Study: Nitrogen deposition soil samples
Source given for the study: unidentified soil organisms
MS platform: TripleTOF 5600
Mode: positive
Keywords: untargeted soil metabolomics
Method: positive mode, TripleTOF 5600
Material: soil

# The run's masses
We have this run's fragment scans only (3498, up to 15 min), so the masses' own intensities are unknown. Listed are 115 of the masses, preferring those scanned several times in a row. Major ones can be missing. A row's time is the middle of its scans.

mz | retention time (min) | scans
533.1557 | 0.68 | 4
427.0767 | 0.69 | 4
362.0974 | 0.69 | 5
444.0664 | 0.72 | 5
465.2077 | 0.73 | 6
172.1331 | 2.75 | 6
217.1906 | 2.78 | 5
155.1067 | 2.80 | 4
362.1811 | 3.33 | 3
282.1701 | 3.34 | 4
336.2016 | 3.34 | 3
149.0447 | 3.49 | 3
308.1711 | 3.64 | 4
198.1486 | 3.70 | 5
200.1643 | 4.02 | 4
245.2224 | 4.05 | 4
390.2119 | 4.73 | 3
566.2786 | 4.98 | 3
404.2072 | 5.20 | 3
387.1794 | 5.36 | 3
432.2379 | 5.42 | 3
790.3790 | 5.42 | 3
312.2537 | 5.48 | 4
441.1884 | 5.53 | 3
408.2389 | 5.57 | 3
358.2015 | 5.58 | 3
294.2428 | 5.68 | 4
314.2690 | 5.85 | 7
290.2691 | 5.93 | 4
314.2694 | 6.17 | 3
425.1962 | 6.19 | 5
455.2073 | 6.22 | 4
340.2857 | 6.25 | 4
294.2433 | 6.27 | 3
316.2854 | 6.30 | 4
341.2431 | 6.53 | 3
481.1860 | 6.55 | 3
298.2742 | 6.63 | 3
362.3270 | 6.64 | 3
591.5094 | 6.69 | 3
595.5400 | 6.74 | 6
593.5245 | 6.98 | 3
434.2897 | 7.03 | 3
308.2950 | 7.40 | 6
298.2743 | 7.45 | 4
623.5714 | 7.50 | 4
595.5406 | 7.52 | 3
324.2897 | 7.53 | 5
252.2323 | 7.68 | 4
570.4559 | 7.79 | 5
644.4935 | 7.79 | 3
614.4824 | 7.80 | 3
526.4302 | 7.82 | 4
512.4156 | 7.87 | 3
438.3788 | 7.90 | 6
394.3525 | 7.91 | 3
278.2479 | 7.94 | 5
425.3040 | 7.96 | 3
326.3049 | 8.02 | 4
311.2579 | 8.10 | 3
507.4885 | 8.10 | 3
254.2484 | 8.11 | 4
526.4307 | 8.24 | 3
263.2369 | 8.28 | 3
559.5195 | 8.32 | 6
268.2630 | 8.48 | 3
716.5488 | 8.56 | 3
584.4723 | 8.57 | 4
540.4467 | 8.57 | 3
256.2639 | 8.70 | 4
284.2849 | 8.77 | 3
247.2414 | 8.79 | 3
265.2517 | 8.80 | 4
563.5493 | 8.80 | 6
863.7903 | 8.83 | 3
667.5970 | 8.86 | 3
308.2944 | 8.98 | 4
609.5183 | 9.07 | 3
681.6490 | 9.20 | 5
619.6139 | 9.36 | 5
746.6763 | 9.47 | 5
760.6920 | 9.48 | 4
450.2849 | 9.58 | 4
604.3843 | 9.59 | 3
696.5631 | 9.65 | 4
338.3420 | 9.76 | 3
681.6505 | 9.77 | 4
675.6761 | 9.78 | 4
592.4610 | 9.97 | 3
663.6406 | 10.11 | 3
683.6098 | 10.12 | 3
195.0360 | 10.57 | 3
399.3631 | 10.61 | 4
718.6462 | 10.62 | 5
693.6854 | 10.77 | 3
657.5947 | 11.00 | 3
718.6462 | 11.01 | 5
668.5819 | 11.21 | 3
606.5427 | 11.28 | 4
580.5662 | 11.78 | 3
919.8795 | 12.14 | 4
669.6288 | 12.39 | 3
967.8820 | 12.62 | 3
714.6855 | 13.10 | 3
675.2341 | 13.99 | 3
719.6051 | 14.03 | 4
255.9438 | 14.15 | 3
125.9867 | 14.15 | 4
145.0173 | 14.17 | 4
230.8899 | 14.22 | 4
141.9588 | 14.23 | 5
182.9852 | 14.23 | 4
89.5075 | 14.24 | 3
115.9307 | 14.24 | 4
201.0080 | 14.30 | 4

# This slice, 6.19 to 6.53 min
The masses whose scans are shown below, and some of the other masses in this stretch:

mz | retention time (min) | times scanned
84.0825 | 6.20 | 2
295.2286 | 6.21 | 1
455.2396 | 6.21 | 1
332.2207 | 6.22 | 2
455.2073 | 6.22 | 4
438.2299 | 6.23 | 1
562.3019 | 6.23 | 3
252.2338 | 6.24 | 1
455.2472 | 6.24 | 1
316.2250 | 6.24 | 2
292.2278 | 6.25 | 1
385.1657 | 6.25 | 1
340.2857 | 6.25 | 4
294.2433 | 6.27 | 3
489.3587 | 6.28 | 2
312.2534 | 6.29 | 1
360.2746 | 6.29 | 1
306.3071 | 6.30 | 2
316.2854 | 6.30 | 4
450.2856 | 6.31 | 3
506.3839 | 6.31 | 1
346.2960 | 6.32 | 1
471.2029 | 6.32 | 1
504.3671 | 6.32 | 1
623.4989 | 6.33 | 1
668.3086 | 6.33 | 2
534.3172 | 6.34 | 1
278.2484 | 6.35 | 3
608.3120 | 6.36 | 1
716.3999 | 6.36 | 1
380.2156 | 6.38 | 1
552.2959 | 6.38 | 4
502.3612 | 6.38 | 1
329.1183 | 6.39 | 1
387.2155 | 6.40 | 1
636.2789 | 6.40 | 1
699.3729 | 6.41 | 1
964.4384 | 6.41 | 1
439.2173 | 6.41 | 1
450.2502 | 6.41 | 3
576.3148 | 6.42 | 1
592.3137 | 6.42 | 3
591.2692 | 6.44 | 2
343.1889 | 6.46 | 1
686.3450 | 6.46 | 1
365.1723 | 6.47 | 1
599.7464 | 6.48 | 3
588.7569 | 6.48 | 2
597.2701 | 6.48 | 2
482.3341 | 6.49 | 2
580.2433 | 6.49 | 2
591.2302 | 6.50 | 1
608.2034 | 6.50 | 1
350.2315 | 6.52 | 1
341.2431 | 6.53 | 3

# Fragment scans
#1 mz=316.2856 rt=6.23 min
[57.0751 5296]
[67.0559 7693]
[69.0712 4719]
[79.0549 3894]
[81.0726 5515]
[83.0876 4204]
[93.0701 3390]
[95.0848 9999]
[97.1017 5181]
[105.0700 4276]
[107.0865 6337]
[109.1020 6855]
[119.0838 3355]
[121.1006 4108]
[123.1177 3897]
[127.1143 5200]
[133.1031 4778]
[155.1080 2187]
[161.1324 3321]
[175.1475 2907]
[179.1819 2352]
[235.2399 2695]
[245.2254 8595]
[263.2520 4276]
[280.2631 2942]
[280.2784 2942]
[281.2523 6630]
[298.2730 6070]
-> Best ion formula, uncertain: C18H38NO3+. Estimated probability 0.86.
Peaks:
  m/z 67.0559 C5H7+
  m/z 69.0712 C5H9+
  m/z 79.0549 C6H7+
  m/z 93.0701 C7H9+
  m/z 95.0848 C7H11+
  m/z 97.1017 C7H13+
  m/z 105.0700 C8H9+
  m/z 107.0865 C8H11+
  m/z 109.1020 C8H13+
  m/z 121.1006 C9H13+
  m/z 123.1177 C9H15+
  m/z 155.1080 C9H15O2+
  m/z 161.1324 C12H17+
  m/z 245.2254 C18H29+
  m/z 280.2631 C18H34NO+ (2 H2O lost)
  m/z 298.2730 C18H36NO2+ (H2O lost)

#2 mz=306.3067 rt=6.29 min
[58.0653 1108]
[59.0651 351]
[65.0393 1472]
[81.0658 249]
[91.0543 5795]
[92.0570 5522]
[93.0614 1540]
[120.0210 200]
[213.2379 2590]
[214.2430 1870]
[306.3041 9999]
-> Best ion formula, uncertain: C21H38N+. What was isolated is the M+2 isotope of that ion.

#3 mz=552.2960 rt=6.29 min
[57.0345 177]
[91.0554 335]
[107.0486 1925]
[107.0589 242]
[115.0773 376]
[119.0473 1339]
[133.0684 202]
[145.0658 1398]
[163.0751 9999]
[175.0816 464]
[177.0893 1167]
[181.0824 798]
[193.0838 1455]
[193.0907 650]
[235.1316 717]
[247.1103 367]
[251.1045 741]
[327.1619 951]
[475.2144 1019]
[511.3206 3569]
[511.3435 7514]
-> Best ion formula, uncertain: C32H42NO7+. This scan alone may not settle the call.

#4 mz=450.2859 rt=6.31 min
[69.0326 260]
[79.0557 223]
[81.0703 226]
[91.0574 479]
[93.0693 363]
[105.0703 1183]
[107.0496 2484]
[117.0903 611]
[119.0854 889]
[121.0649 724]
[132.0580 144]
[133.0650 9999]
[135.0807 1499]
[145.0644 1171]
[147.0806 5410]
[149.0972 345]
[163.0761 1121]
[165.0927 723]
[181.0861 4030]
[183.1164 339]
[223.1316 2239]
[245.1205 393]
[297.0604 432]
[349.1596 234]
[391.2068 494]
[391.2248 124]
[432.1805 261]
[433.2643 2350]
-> C25H40NO6+; most likely C25H36O6 as [M+NH4]+. No structure assigned. Estimated probability 0.98.
Peaks:
  m/z 105.0703 C8H9+
  m/z 107.0496 C7H7O+
  m/z 117.0903 C6H13O2+
  m/z 119.0854 C9H11+
  m/z 121.0649 C8H9O+
  m/z 133.0650 C9H9O+
  m/z 135.0807 C9H11O+
  m/z 145.0644 C10H9O+
  m/z 147.0806 C10H11O+
  m/z 163.0761 C10H11O2+
  m/z 165.0927 C10H13O2+
  m/z 181.0861 C10H13O3+
  m/z 223.1316 C13H19O3+

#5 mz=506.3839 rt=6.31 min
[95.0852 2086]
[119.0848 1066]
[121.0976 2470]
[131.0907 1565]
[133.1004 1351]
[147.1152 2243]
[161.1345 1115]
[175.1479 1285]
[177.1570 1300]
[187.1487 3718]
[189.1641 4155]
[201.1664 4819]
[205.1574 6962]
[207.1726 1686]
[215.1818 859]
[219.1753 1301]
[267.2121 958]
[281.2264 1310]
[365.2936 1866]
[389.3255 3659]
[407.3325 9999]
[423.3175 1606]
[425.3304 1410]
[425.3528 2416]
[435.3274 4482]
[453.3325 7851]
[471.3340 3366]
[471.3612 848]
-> The ion is C30H52NO5+. Estimated probability 1.00.
Peaks:
  m/z 95.0852 C7H11+
  m/z 119.0848 C9H11+
  m/z 133.1004 C10H13+
  m/z 175.1479 C13H19+
  m/z 187.1487 C14H19+
  m/z 189.1641 C14H21+
  m/z 205.1574 C14H21O+
  m/z 207.1726 C14H23O+
  m/z 215.1818 C16H23+
  m/z 219.1753 C15H23O+
  m/z 267.2121 C20H27+
  m/z 389.3255 C22H45O5+
  m/z 407.3325 C29H43O+
  m/z 435.3274 C30H43O2+
  m/z 453.3325 C30H45O3+ (2 H2O + NH3 lost)

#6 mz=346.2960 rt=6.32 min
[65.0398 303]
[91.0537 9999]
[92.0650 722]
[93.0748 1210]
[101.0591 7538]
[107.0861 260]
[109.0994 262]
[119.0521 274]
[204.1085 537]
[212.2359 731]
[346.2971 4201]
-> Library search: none. Formula candidates: C19H40NO4+, score 0.78. Assuming C19H40NO4+: peaks explained: 212.2359 C14H30N+, 101.0591 C5H9O2+, 91.0537 C7H7+.

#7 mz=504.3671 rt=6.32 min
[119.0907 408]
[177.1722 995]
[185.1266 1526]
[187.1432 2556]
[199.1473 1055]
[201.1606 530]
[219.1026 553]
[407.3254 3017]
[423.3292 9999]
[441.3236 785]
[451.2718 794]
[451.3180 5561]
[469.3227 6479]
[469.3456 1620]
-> Best ion formula, uncertain: C30H50NO5+. Estimated probability 0.79.
Peaks:
  m/z 199.1473 C15H19+
  m/z 219.1026 C13H15O3+
  m/z 423.3292 C29H43O2+
  m/z 451.3180 C30H43O3+ (2 H2O + NH3 lost)

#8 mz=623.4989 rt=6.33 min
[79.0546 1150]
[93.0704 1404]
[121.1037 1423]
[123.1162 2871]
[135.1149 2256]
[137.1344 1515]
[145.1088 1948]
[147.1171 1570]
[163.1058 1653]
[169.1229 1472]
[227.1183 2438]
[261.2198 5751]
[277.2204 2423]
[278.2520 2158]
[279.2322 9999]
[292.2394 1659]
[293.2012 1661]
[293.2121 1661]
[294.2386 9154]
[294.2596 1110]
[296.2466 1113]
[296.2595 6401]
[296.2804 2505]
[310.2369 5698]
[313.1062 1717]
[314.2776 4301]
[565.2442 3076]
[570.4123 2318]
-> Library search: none. No formula scored well. Low-mass fragments fit 93.0704 C7H9+, 79.0546 C6H7+.

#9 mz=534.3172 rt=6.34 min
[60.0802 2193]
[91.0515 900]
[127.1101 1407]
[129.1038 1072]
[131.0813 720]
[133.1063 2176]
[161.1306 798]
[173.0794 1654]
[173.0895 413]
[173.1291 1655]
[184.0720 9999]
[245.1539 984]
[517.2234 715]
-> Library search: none. No formula scored well. Low-mass fragments fit 129.1038 C6H13N2O+, 60.0802 C3H10N+.

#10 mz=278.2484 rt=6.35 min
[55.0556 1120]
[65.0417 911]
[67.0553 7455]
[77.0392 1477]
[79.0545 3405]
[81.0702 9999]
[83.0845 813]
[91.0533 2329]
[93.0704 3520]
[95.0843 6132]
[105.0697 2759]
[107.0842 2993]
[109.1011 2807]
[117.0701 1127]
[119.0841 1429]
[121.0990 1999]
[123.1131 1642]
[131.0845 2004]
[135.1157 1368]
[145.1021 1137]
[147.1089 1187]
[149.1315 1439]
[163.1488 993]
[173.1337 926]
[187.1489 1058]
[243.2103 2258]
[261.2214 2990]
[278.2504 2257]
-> The ion is C18H32NO+. Estimated probability 0.98.
Peaks:
  m/z 55.0556 C4H7+
  m/z 67.0553 C5H7+
  m/z 77.0392 C6H5+
  m/z 79.0545 C6H7+
  m/z 81.0702 C6H9+
  m/z 83.0845 C6H11+
  m/z 91.0533 C7H7+
  m/z 93.0704 C7H9+
  m/z 95.0843 C7H11+
  m/z 105.0697 C8H9+
  m/z 107.0842 C8H11+
  m/z 109.1011 C8H13+
  m/z 117.0701 C9H9+
  m/z 119.0841 C9H11+
  m/z 131.0845 C10H11+
  m/z 135.1157 C10H15+
  m/z 145.1021 C11H13+
  m/z 149.1315 C11H17+
  m/z 163.1488 C12H19+
  m/z 243.2103 C18H27+ (H2O + NH3 lost)
  m/z 261.2214 C18H29O+ (NH3 lost)
  m/z 278.2504 C18H32NO+ (precursor)

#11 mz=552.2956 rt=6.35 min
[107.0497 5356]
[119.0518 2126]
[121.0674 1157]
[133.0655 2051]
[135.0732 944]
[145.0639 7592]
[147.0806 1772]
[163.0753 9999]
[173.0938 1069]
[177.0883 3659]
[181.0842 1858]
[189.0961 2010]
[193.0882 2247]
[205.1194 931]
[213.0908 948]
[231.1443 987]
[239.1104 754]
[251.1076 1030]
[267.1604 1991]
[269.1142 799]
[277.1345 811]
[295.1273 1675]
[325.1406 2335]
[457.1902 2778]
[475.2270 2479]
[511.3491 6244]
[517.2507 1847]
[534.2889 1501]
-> Best ion formula, uncertain: C32H42NO7+. This scan alone may not settle the call. Estimated probability 0.79.
Peaks:
  m/z 107.0497 C7H7O+
  m/z 133.0655 C9H9O+
  m/z 145.0639 C10H9O+
  m/z 147.0806 C10H11O+
  m/z 163.0753 C10H11O2+
  m/z 213.0908 C14H13O2+
  m/z 251.1076 C17H15O2+
  m/z 267.1604 C15H23O4+
  m/z 325.1406 C20H21O4+
  m/z 534.2889 C32H40NO6+ (H2O lost)

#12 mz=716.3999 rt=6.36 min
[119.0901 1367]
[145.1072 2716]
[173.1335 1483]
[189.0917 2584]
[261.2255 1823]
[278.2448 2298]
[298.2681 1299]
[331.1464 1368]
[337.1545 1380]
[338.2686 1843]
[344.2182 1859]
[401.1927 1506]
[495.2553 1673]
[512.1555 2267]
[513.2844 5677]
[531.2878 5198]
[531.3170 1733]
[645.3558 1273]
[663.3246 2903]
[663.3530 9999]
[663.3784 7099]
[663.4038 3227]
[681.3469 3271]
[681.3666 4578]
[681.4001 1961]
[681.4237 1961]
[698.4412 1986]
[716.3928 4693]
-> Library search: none. No formula scored well. Neutral losses: H2O + NH3 to 681.3666. Low-mass fragments fit 145.1072 C5H13N4O+.

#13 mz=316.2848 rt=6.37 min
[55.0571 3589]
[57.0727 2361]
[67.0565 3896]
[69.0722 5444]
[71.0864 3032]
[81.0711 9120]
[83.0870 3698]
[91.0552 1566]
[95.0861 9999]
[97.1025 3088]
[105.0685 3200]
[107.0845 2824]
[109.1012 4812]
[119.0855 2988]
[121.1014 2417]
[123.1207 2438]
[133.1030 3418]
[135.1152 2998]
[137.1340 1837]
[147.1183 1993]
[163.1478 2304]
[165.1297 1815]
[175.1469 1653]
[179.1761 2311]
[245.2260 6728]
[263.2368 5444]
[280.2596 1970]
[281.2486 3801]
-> The ion is C18H38NO3+. Estimated probability 1.00.
Peaks:
  m/z 71.0864 C5H11+
  m/z 81.0711 C6H9+
  m/z 83.0870 C6H11+
  m/z 91.0552 C7H7+
  m/z 95.0861 C7H11+
  m/z 97.1025 C7H13+
  m/z 105.0685 C8H9+
  m/z 107.0845 C8H11+
  m/z 109.1012 C8H13+
  m/z 119.0855 C9H11+
  m/z 121.1014 C9H13+
  m/z 133.1030 C10H13+
  m/z 137.1340 C10H17+
  m/z 147.1183 C11H15+
  m/z 163.1478 C12H19+
  m/z 245.2260 C18H29+
  m/z 263.2368 C18H31O+ (2 H2O + NH3 lost)
  m/z 281.2486 C18H33O2+ (H2O + NH3 lost)

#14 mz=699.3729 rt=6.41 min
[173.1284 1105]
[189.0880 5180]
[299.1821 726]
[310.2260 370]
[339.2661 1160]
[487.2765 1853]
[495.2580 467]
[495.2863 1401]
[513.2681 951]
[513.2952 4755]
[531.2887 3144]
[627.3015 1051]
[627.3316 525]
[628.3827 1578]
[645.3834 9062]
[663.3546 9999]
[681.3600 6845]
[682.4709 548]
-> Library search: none. Formula candidates: C41H49F2N4O4+, score 0.82; C38H52N4NaO7+, score 0.14. If right, neutral C41H48F2N4O4, [M+H]+. Assuming C41H49F2N4O4+: assigned product ions: 681.3600 C41H47F2N4O3+, 663.3546 C41H45F2N4O2+, 645.3834 C41H49N4O3+, 627.3015 C38H41F2N2O4+, 189.0880 C7H13N2O4+, 173.1284 C8H17N2O2+. Neutral losses: H2O to 681.3600, 2 H2O to 663.3546.

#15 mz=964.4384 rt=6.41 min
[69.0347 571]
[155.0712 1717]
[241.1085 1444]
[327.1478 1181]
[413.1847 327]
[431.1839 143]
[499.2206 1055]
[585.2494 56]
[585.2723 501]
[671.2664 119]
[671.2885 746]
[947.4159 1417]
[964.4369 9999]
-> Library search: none. No formula scored well. Neutral losses: NH3 to 947.4159. Low-mass fragments fit 69.0347 C4H5O+.

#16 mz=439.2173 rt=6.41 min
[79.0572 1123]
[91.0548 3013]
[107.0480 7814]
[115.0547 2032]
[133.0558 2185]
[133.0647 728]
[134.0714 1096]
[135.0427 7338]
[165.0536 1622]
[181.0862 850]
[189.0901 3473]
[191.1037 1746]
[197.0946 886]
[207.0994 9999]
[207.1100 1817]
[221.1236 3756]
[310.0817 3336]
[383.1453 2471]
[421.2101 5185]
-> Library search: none. Formula candidates: C20H31N4O7+, score 0.11. Neutral losses: H2O to 421.2101. Low-mass fragments fit 115.0547 C9H7+, 91.0548 C7H7+.

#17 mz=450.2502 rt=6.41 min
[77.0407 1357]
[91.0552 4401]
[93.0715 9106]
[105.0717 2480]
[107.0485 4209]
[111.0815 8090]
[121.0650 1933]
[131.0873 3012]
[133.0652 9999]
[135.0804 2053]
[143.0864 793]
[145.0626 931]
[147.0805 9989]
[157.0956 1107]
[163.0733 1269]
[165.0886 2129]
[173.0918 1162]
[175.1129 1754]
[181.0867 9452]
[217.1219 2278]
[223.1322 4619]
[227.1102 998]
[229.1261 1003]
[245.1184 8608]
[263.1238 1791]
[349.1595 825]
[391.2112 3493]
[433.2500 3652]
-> Best ion formula, uncertain: C24H36NO7+. Estimated probability 0.51.
Peaks:
  m/z 91.0552 C7H7+
  m/z 93.0715 C7H9+
  m/z 107.0485 C7H7O+
  m/z 111.0815 C7H11O+
  m/z 121.0650 C8H9O+
  m/z 131.0873 C10H11+
  m/z 133.0652 C9H9O+
  m/z 135.0804 C9H11O+
  m/z 143.0864 C11H11+
  m/z 147.0805 C10H11O+
  m/z 175.1129 C12H15O+
  m/z 181.0867 C10H13O3+
  m/z 217.1219 C14H17O2+
  m/z 223.1322 C13H19O3+
  m/z 245.1184 C15H17O3+
  m/z 391.2112 C22H31O6+ (C2H5NO lost)

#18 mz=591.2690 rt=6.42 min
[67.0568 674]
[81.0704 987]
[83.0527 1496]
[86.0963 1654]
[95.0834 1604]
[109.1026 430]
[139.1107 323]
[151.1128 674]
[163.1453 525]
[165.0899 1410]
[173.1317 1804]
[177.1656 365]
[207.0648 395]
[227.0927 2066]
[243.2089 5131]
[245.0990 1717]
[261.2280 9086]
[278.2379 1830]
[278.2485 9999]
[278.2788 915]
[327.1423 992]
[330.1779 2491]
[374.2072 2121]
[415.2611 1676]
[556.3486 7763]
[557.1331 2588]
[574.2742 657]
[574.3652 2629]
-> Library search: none. No formula scored well. Low-mass fragments fit 86.0963 C5H12N+, 81.0704 C6H9+.

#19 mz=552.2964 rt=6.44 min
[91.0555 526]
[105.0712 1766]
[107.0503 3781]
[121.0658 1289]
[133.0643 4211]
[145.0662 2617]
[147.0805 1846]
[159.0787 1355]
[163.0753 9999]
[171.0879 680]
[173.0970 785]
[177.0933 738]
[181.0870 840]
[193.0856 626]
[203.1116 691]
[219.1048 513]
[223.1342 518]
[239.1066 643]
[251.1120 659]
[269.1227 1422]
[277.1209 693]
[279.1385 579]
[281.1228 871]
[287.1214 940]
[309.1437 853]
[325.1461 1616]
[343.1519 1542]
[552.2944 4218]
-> Best ion formula, uncertain: C32H42NO7+. Estimated probability 0.80.
Peaks:
  m/z 91.0555 C7H7+
  m/z 105.0712 C8H9+
  m/z 107.0503 C7H7O+
  m/z 121.0658 C8H9O+
  m/z 133.0643 C9H9O+
  m/z 145.0662 C10H9O+
  m/z 147.0805 C10H11O+
  m/z 163.0753 C10H11O2+
  m/z 173.0970 C12H13O+
  m/z 181.0870 C10H13O3+
  m/z 193.0856 C11H13O3+
  m/z 223.1342 C13H19O3+
  m/z 239.1066 C16H15O2+
  m/z 251.1120 C10H19O7+
  m/z 277.1209 C19H17O2+
  m/z 279.1385 C19H19O2+
  m/z 325.1461 C20H21O4+
  m/z 343.1519 C20H23O5+
  m/z 552.2944 C32H42NO7+ (precursor)

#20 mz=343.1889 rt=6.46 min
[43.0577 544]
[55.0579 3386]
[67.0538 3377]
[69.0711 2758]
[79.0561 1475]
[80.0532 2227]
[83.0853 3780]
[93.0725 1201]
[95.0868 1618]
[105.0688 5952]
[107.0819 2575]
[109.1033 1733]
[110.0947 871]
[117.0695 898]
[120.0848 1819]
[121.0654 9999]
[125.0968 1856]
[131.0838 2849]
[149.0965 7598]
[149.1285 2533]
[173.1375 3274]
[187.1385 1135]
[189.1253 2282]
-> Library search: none. No formula scored well. Low-mass fragments fit 95.0868 C7H11+, 83.0853 C6H11+, 69.0711 C5H9+.

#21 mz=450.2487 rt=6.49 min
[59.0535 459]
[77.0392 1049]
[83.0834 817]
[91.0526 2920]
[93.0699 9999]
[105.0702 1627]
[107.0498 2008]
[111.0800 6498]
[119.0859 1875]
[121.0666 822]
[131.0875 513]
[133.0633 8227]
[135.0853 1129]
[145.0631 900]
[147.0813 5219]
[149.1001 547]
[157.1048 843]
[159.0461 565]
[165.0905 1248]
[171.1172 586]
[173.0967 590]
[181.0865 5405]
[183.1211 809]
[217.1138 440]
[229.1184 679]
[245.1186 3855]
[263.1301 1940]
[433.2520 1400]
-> Best ion formula, uncertain: C24H36NO7+. Estimated probability 0.51.
Peaks:
  m/z 77.0392 C6H5+
  m/z 93.0699 C7H9+
  m/z 105.0702 C8H9+
  m/z 107.0498 C7H7O+
  m/z 111.0800 C7H11O+
  m/z 119.0859 C9H11+
  m/z 147.0813 C10H11O+
  m/z 165.0905 C10H13O2+
  m/z 171.1172 C13H15+
  m/z 173.0967 C12H13O+
  m/z 181.0865 C10H13O3+
  m/z 245.1186 C15H17O3+
  m/z 263.1301 C15H19O4+

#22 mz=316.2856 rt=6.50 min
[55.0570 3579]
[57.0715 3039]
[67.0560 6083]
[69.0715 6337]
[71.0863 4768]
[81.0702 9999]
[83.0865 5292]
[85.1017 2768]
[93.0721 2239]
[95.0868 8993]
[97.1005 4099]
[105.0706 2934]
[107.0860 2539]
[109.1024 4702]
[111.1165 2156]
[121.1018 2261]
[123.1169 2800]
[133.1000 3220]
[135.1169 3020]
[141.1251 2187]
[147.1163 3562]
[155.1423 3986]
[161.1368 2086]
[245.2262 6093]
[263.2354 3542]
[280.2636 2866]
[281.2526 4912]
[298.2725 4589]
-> The ion is C18H38NO3+. Estimated probability 1.00.
Peaks:
  m/z 57.0715 C4H9+
  m/z 69.0715 C5H9+
  m/z 71.0863 C5H11+
  m/z 81.0702 C6H9+
  m/z 83.0865 C6H11+
  m/z 85.1017 C6H13+
  m/z 95.0868 C7H11+
  m/z 97.1005 C7H13+
  m/z 105.0706 C8H9+
  m/z 107.0860 C8H11+
  m/z 109.1024 C8H13+
  m/z 111.1165 C8H15+
  m/z 121.1018 C9H13+
  m/z 123.1169 C9H15+
  m/z 133.1000 C10H13+
  m/z 135.1169 C10H15+
  m/z 147.1163 C11H15+
  m/z 155.1423 C10H19O+
  m/z 245.2262 C18H29+
  m/z 263.2354 C18H31O+ (2 H2O + NH3 lost)
  m/z 280.2636 C18H34NO+ (2 H2O lost)
  m/z 298.2725 C18H36NO2+ (H2O lost)

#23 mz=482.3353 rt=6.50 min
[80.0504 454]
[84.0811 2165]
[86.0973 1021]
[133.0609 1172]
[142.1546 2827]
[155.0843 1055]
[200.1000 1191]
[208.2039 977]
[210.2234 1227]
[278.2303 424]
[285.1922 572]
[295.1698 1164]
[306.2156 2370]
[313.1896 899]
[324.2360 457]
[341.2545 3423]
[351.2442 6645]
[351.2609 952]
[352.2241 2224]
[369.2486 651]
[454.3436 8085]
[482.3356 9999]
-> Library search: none. No formula scored well. Neutral losses: CO to 454.3436. Low-mass fragments fit 86.0973 C5H12N+, 84.0811 C5H10N+, 80.0504 C5H6N+.

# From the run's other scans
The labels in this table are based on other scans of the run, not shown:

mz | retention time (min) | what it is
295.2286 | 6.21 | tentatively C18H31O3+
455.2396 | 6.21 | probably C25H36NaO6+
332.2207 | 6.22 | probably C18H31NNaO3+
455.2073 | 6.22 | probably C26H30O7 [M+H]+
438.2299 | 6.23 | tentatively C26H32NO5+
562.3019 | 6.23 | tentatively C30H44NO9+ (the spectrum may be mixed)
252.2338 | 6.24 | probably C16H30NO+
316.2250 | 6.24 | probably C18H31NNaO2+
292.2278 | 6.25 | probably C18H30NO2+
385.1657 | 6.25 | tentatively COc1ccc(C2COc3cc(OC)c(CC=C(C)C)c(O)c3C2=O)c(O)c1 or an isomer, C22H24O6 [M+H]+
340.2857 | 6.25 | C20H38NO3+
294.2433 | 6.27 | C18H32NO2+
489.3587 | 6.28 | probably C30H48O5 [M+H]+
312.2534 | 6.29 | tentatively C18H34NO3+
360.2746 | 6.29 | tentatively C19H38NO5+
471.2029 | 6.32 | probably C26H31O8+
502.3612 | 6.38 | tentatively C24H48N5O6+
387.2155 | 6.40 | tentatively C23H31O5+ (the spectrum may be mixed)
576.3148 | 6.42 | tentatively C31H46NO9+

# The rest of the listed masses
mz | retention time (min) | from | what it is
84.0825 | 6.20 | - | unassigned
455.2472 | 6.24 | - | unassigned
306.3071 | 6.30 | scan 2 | perhaps an isotope peak of C21H38N+
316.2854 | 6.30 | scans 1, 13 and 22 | tentatively C18H38NO3+
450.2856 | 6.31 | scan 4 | probably C25H36O6 [M+NH4]+
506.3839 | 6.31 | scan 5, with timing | probably [M+NH4]+ of the molecule that gives 489.3587 (C30H48O5)
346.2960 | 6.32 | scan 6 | unassigned
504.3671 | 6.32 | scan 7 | tentatively C30H50NO5+
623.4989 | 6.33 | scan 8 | unassigned
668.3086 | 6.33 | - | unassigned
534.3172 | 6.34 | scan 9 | unassigned
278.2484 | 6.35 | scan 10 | C18H32NO+
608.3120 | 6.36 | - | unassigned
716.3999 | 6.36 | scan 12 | unassigned
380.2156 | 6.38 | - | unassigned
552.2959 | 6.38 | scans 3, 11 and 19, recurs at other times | tentatively C32H42NO7+ (perhaps background, or a peak's tail)
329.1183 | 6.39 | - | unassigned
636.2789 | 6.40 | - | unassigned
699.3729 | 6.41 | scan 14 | unassigned
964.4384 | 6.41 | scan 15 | unassigned
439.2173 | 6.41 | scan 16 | unassigned
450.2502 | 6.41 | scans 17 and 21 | tentatively C24H36NO7+
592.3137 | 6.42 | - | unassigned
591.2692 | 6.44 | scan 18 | unassigned
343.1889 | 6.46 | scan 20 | unassigned
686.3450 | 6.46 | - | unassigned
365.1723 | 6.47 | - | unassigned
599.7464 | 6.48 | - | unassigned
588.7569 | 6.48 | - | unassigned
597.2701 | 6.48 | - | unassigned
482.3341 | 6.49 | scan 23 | unassigned
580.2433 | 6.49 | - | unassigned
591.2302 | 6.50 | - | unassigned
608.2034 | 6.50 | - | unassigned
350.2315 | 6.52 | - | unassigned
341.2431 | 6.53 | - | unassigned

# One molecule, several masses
- At 6.28 min, 2 masses probably come from one molecule, C30H48O5: 489.3587 [M+H]+ and 506.3839 [M+NH4]+.